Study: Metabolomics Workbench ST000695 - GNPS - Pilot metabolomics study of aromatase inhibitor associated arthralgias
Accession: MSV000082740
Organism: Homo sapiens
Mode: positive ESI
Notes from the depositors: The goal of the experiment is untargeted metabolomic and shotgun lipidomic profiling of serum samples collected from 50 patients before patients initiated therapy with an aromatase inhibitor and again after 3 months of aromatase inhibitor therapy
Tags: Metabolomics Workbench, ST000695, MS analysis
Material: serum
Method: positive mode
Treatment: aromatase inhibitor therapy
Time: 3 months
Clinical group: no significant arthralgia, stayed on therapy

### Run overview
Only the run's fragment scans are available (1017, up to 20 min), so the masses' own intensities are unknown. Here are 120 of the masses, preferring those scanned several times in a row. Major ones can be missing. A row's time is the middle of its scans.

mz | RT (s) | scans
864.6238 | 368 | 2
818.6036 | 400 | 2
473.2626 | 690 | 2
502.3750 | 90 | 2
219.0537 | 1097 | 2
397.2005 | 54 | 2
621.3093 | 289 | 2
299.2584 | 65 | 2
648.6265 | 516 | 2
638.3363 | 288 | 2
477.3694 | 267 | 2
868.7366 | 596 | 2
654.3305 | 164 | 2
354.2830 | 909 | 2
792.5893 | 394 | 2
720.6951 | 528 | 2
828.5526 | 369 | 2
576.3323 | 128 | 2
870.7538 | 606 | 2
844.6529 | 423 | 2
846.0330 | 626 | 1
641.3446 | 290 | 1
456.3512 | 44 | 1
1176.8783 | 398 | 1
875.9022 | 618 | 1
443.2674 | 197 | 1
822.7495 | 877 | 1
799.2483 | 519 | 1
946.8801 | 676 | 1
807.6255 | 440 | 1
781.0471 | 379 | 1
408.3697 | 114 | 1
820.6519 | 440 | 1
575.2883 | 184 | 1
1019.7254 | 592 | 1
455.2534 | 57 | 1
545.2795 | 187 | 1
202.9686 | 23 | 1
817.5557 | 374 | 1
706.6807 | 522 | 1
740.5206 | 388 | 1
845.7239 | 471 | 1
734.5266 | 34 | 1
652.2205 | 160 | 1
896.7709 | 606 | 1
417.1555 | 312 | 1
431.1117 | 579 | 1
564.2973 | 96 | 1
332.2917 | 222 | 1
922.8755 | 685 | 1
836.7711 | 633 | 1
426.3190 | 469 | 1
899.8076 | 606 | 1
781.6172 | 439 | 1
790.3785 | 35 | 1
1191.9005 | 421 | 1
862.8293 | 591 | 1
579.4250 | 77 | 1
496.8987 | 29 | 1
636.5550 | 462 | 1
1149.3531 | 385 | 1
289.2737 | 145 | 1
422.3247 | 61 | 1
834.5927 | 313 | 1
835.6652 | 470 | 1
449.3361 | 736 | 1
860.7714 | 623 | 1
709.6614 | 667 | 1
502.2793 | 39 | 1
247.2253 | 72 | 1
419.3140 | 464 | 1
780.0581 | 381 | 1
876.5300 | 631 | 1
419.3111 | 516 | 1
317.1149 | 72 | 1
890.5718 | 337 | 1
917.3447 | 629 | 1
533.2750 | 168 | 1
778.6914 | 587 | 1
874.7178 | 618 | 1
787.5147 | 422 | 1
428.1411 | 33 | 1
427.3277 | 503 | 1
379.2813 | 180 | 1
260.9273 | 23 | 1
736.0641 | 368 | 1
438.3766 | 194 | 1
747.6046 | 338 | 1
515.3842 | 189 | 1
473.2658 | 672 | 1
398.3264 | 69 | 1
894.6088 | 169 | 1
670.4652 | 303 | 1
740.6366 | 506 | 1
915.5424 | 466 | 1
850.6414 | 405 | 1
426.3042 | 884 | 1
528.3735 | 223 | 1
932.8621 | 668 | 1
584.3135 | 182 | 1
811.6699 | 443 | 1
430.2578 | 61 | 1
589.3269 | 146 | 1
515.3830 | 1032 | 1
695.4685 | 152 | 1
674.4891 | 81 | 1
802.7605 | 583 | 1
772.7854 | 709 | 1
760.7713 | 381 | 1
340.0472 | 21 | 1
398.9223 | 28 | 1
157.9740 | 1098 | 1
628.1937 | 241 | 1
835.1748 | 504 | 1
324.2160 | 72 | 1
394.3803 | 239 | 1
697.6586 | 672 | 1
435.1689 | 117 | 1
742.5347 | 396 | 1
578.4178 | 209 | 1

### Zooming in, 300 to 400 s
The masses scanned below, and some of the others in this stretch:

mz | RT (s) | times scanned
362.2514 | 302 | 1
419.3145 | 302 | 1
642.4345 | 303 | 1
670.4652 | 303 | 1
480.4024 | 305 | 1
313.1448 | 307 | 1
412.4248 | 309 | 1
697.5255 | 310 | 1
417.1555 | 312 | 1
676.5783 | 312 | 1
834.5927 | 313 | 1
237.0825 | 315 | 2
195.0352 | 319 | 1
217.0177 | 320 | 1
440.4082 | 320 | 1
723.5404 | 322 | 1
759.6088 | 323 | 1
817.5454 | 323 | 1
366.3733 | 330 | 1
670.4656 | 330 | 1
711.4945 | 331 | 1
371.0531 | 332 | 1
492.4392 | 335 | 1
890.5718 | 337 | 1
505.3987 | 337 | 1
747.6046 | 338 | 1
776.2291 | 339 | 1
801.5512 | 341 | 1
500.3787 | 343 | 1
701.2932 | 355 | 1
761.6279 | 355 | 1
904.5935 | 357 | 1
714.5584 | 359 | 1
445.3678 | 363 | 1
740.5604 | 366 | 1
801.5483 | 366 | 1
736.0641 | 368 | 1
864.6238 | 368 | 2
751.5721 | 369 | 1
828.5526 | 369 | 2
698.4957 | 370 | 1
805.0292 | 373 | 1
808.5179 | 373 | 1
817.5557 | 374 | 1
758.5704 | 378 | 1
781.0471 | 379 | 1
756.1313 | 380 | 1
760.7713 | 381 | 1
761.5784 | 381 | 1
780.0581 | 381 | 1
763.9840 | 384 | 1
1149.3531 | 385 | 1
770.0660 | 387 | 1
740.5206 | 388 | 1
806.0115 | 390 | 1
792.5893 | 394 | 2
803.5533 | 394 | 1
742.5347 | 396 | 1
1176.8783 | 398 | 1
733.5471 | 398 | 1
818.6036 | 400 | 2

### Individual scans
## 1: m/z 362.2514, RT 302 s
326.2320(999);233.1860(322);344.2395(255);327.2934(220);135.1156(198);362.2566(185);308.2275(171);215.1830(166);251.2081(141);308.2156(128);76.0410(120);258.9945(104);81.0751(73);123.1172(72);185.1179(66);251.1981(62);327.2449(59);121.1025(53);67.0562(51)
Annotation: Best ion formula, uncertain: C18H36NO6+. This scan alone may not settle the call.

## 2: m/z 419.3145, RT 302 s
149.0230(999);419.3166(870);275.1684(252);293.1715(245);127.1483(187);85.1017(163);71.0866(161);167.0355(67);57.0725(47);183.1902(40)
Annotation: Likely Diisononyl phthalate, CC(C)CCCCCCOC(=O)c1ccccc1C(=O)OCCCCCCC(C)C or a close isomer (C26H42O4, [M+H]+). Estimated probability 0.76. Class: Benzene and substituted derivatives.
Fragment ions: 71.0866: C5H11+; 85.1017: C6H13+; 127.1483: C9H19+; 149.0230: C8H5O3+; 167.0355: C8H7O4+; 419.3166: C26H43O4+ (precursor)

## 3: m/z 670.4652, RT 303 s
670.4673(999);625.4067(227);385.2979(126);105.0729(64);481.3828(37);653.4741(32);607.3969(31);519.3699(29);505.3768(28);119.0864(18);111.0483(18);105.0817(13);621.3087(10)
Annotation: Neutral losses: C2H7N to 625.4067. Low-mass fragments fit 119.0864 C9H11+.

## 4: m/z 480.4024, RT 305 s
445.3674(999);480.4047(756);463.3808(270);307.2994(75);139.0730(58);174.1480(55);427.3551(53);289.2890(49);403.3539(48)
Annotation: Likely formula C29H50O4 ([M+NH4]+, ion C29H54NO4+). Estimated probability 0.80.
Fragment ions: 289.2890: C21H37+; 307.2994: C21H39O+; 445.3674: C29H49O3+; 463.3808: C29H51O4+; 480.4047: C29H54NO4+ (precursor)
Chance of each structure for C29H50O4 [M+NH4]+: Alpha-Tocospiro A, CC(=O)C1(O)C(C)=C(C)C(=O)C12CCC(C)(CCCC(C)CCCC(C)CCCC(C)C)O2 (19%); CC1=C(C)C(=O)C2(CCC(C)(O)CCCC(C)CCCC(C)CCCC(C)C)OC2(C)C1=O (12%); CC(=O)C12OC(C)(CCCC(C)CCCC(C)CCCC(C)C)CCC1(O)C(=O)C(C)=C2C (7%); something else (62%)

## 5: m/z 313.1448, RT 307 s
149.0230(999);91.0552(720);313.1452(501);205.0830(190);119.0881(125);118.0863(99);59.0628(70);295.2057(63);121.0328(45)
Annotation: Likely Benzyl butyl phthalate, CCCCOC(=O)c1ccccc1C(=O)OCc1ccccc1 or a close isomer (C19H20O4, [M+H]+). This scan alone may not settle the call. Estimated probability 0.82.
Fragment ions: 91.0552: C7H7+; 149.0230: C8H5O3+; 313.1452: C19H21O4+ (precursor)

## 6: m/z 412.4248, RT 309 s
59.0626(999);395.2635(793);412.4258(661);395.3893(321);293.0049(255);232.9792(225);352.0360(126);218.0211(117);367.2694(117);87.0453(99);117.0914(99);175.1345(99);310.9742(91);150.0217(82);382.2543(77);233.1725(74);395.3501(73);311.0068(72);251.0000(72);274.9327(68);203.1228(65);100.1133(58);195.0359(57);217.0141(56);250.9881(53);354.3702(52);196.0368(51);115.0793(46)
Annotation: Low-mass fragments fit 100.1133 C6H14N+, 87.0453 C4H7O2+.

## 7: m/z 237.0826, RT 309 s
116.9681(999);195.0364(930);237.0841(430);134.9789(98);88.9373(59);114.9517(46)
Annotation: Reads as inorganic or metal-containing ion. Estimated probability 0.93.

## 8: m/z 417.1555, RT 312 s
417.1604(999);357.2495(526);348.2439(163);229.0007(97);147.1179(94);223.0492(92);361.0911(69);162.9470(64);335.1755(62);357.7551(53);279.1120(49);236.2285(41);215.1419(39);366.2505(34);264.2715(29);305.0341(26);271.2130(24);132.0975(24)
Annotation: Best ion formula, uncertain: C19H31O6P2+.

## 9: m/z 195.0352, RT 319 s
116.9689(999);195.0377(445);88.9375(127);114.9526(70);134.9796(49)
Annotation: Reads as inorganic or metal-containing ion. Estimated probability 0.80.

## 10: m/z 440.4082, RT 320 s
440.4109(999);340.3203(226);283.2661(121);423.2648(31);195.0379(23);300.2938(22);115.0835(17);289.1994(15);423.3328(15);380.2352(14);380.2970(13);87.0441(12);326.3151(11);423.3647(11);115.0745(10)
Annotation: Likely formula C27H53NO3 ([M+H]+, ion C27H54NO3+). This scan alone may not settle the call. Estimated probability 0.77.
Fragment ions: 87.0441: C4H7O2+; 283.2661: C18H35O2+; 340.3203: C21H42NO2+; 440.4109: C27H54NO3+ (precursor)
Chance of each structure for C27H53NO3 [M+H]+: CCCCCCCCCCCCCCCC(=O)OCCN1C(C)(C)CC(O)CC1(C)C (in silico) (18%); something else (82%)

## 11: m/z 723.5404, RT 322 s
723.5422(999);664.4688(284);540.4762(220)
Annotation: A weak lead: SM 34:2;O2, C39H77N2O6P, [M+Na]+. Estimated probability 0.55.
Fragment ions: 664.4688: C36H68NNaO6P+; 723.5422: C39H77N2NaO6P+ (precursor)

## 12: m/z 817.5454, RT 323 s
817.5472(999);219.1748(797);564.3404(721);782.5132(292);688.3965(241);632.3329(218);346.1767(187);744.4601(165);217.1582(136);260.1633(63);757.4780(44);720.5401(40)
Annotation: Likely formula C48H69N3O7 ([M+NH4]+, ion C48H73N4O7+). Estimated probability 0.74.
Fragment ions: 219.1748: C15H23O+; 346.1767: C18H24N3O4+; 632.3329: C36H46N3O7+; 688.3965: C40H54N3O7+; 744.4601: C44H62N3O7+; 757.4780: C46H65N2O7+; 782.5132: C48H68N3O6+; 817.5472: C48H73N4O7+ (precursor)
Chance of each structure for C48H69N3O7 [M+NH4]+: CC(C)(C)c1cc(Cn2c(=O)n(Cc3cc(C(C)(C)C)c(O)c(C(C)(C)C)c3)c(=O)n(C(O)c3cc(C(C)(C)C)c(O)c(C(C)(C)C)c3)c2=O)cc(C(C)(C)C)c1O (in silico) (12%); CC(C)(C)c1cc(Cn2c(=O)n(Cc3cc(C(C)(C)C)c(O)c(C(C)(C)C)c3)c(=O)n(Cc3cc(C(C)(C)C)c(O)c(C(C)(C)CO)c3)c2=O)cc(C(C)(C)C)c1O (in silico) (4%); something else (84%)

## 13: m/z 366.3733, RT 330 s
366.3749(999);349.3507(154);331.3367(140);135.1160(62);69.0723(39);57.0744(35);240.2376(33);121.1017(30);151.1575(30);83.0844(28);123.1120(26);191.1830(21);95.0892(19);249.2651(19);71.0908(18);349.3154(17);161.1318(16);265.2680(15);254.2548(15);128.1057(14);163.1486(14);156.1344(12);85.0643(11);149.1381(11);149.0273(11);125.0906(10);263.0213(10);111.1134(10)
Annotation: Ion formula C24H48NO+; adduct and structure open. This scan alone may not settle the call.

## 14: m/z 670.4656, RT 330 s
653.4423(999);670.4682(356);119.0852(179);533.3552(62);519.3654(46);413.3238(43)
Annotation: Likely formula C40H60O7 ([M+NH4]+, ion C40H64NO7+). Estimated probability 0.79.
Fragment ions: 119.0852: C9H11+; 653.4423: C40H61O7+; 670.4682: C40H64NO7+ (precursor)

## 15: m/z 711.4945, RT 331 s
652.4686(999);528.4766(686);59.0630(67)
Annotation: Best ion formula, uncertain: C42H67N2O7+. This ion alone may not settle the call. Estimated probability 0.81.
Fragment ions: 652.4686: C41H64O6+•

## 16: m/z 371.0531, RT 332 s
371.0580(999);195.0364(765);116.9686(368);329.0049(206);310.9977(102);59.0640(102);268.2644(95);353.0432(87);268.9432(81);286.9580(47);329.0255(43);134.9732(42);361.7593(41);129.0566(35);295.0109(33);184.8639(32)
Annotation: Formula candidates: C15H13F2N2O5S+, score 0.55; C15H16FN2O4S2+, score 0.31. If right, neutral C15H12F2N2O5S, [M+H]+. Assuming C15H13F2N2O5S+: assigned ions: 353.0432 C15H11F2N2O4S+, 329.0049 C12H7F2N2O5S+, 134.9732 C3FO5+. Neutral losses: H2O to 353.0432.

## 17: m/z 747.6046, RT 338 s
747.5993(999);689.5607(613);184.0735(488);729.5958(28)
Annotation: Formula candidates: C41H84N2O7P+, score 0.26.

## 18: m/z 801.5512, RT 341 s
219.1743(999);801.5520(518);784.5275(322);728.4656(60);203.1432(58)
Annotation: [M+NH4]+ of C48H69N3O6; best candidate, uncertain: Irganox 3114, CC(C)(C)c1cc(Cn2c(=O)n(Cc3cc(C(C)(C)C)c(O)c(C(C)(C)C)c3)c(=O)n(Cc3cc(C(C)(C)C)c(O)c(C(C)(C)C)c3)c2=O)cc(C(C)(C)C)c1O. Estimated probability 0.66. Class: Benzene and substituted derivatives.
Fragment ions: 203.1432: C14H19O+; 219.1743: C15H23O+; 728.4656: C44H62N3O6+; 784.5275: C48H70N3O6+; 801.5520: C48H73N4O6+ (precursor)
Chance of each structure for C48H69N3O6 [M+NH4]+: Irganox 3114, CC(C)(C)c1cc(Cn2c(=O)n(Cc3cc(C(C)(C)C)c(O)c(C(C)(C)C)c3)c(=O)n(Cc3cc(C(C)(C)C)c(O)c(C(C)(C)C)c3)c2=O)cc(C(C)(C)C)c1O (66%); something else (34%)

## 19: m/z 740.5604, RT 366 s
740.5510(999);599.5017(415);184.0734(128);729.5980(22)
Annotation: Formula candidates: C40H80NNaO7P+, score 0.17.

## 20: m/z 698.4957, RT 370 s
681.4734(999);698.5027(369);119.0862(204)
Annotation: Best ion formula, uncertain: C42H68NO7+. Estimated probability 0.58.
Fragment ions: 119.0862: C9H11+; 681.4734: C42H65O7+; 698.5027: C42H68NO7+ (precursor)
Chance of each structure for C42H64O7 [M+NH4]+: CCCCCCCCCCCCCCCCCC(=O)OCC(O)C1OC(c2ccc(C)c(C)c2)OC2COC(c3ccc(C)c(C)c3)OC21 (14%); something else (86%)

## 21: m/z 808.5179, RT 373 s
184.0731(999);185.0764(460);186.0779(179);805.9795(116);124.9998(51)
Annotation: Lipid PS 38:6 (C44H74NO10P, [M+H]+); chains and positions are not fixed. Estimated probability 0.95.
Fragment ions: 124.9998: C2H6O4P+; 184.0731: C5H15NO4P+

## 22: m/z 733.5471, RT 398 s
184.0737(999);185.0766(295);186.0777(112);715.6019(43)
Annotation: Best ion formula, uncertain: C39H78N2O8P+. This ion alone may not settle the call. Estimated probability 0.68.
Fragment ions: 184.0737: C5H15NO4P+

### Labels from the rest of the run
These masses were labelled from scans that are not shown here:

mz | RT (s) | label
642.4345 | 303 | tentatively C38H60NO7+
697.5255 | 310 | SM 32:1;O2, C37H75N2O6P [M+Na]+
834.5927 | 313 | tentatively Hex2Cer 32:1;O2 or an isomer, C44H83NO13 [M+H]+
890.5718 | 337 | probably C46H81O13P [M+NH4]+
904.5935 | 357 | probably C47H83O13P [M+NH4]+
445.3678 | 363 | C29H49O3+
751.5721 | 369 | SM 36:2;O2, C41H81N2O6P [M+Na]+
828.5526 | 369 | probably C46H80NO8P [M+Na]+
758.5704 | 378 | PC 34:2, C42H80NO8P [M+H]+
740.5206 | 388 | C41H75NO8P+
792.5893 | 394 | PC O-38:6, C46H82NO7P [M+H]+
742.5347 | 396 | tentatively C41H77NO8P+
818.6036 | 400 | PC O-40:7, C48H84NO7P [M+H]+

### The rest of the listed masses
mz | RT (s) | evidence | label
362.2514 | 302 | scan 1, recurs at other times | tentatively C18H36NO6+ (perhaps background, or a peak's tail)
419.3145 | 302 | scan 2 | likely Diisononyl phthalate or an isomer, C26H42O4 [M+H]+, usually a lab contaminant
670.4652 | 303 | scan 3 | unlabelled
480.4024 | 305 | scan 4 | probably C29H50O4 [M+NH4]+
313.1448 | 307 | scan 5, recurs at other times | likely Benzyl butyl phthalate or an isomer, C19H20O4 [M+H]+, usually a lab contaminant (perhaps background, or a peak's tail)
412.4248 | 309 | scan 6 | unlabelled
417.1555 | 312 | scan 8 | tentatively C19H31O6P2+
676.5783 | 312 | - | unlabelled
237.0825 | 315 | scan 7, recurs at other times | probably an inorganic or metal-containing ion (perhaps background, or a peak's tail)
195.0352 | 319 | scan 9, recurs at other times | probably an inorganic or metal-containing ion (perhaps background, or a peak's tail)
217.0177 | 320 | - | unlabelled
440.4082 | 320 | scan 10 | probably C27H53NO3 [M+H]+
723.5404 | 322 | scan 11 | tentatively SM 34:2;O2, C39H77N2O6P [M+Na]+
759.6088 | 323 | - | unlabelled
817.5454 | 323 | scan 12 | probably C48H69N3O7 [M+NH4]+
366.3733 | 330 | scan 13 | probably C24H48NO+
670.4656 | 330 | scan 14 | probably C40H60O7 [M+NH4]+
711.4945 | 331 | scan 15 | tentatively C42H67N2O7+
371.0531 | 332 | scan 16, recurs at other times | unlabelled (perhaps background, or a peak's tail)
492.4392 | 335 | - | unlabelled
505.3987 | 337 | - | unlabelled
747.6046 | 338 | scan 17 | unlabelled
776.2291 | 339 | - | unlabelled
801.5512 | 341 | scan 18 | tentatively Irganox 3114, C48H69N3O6 [M+NH4]+, usually a lab contaminant
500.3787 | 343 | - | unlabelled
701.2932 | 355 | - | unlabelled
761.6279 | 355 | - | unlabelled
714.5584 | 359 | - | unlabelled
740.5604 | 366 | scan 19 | unlabelled
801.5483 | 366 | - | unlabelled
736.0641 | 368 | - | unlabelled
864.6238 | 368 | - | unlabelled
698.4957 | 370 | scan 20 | tentatively C42H68NO7+
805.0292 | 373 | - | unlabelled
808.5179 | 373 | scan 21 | PS 38:6, C44H74NO10P [M+H]+
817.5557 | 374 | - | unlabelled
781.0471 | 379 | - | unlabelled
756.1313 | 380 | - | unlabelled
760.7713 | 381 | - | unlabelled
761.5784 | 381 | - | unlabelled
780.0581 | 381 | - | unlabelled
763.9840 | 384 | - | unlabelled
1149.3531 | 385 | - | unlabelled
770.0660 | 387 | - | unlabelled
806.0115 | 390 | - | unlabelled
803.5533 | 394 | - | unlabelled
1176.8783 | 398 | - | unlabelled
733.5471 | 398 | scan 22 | tentatively C39H78N2O8P+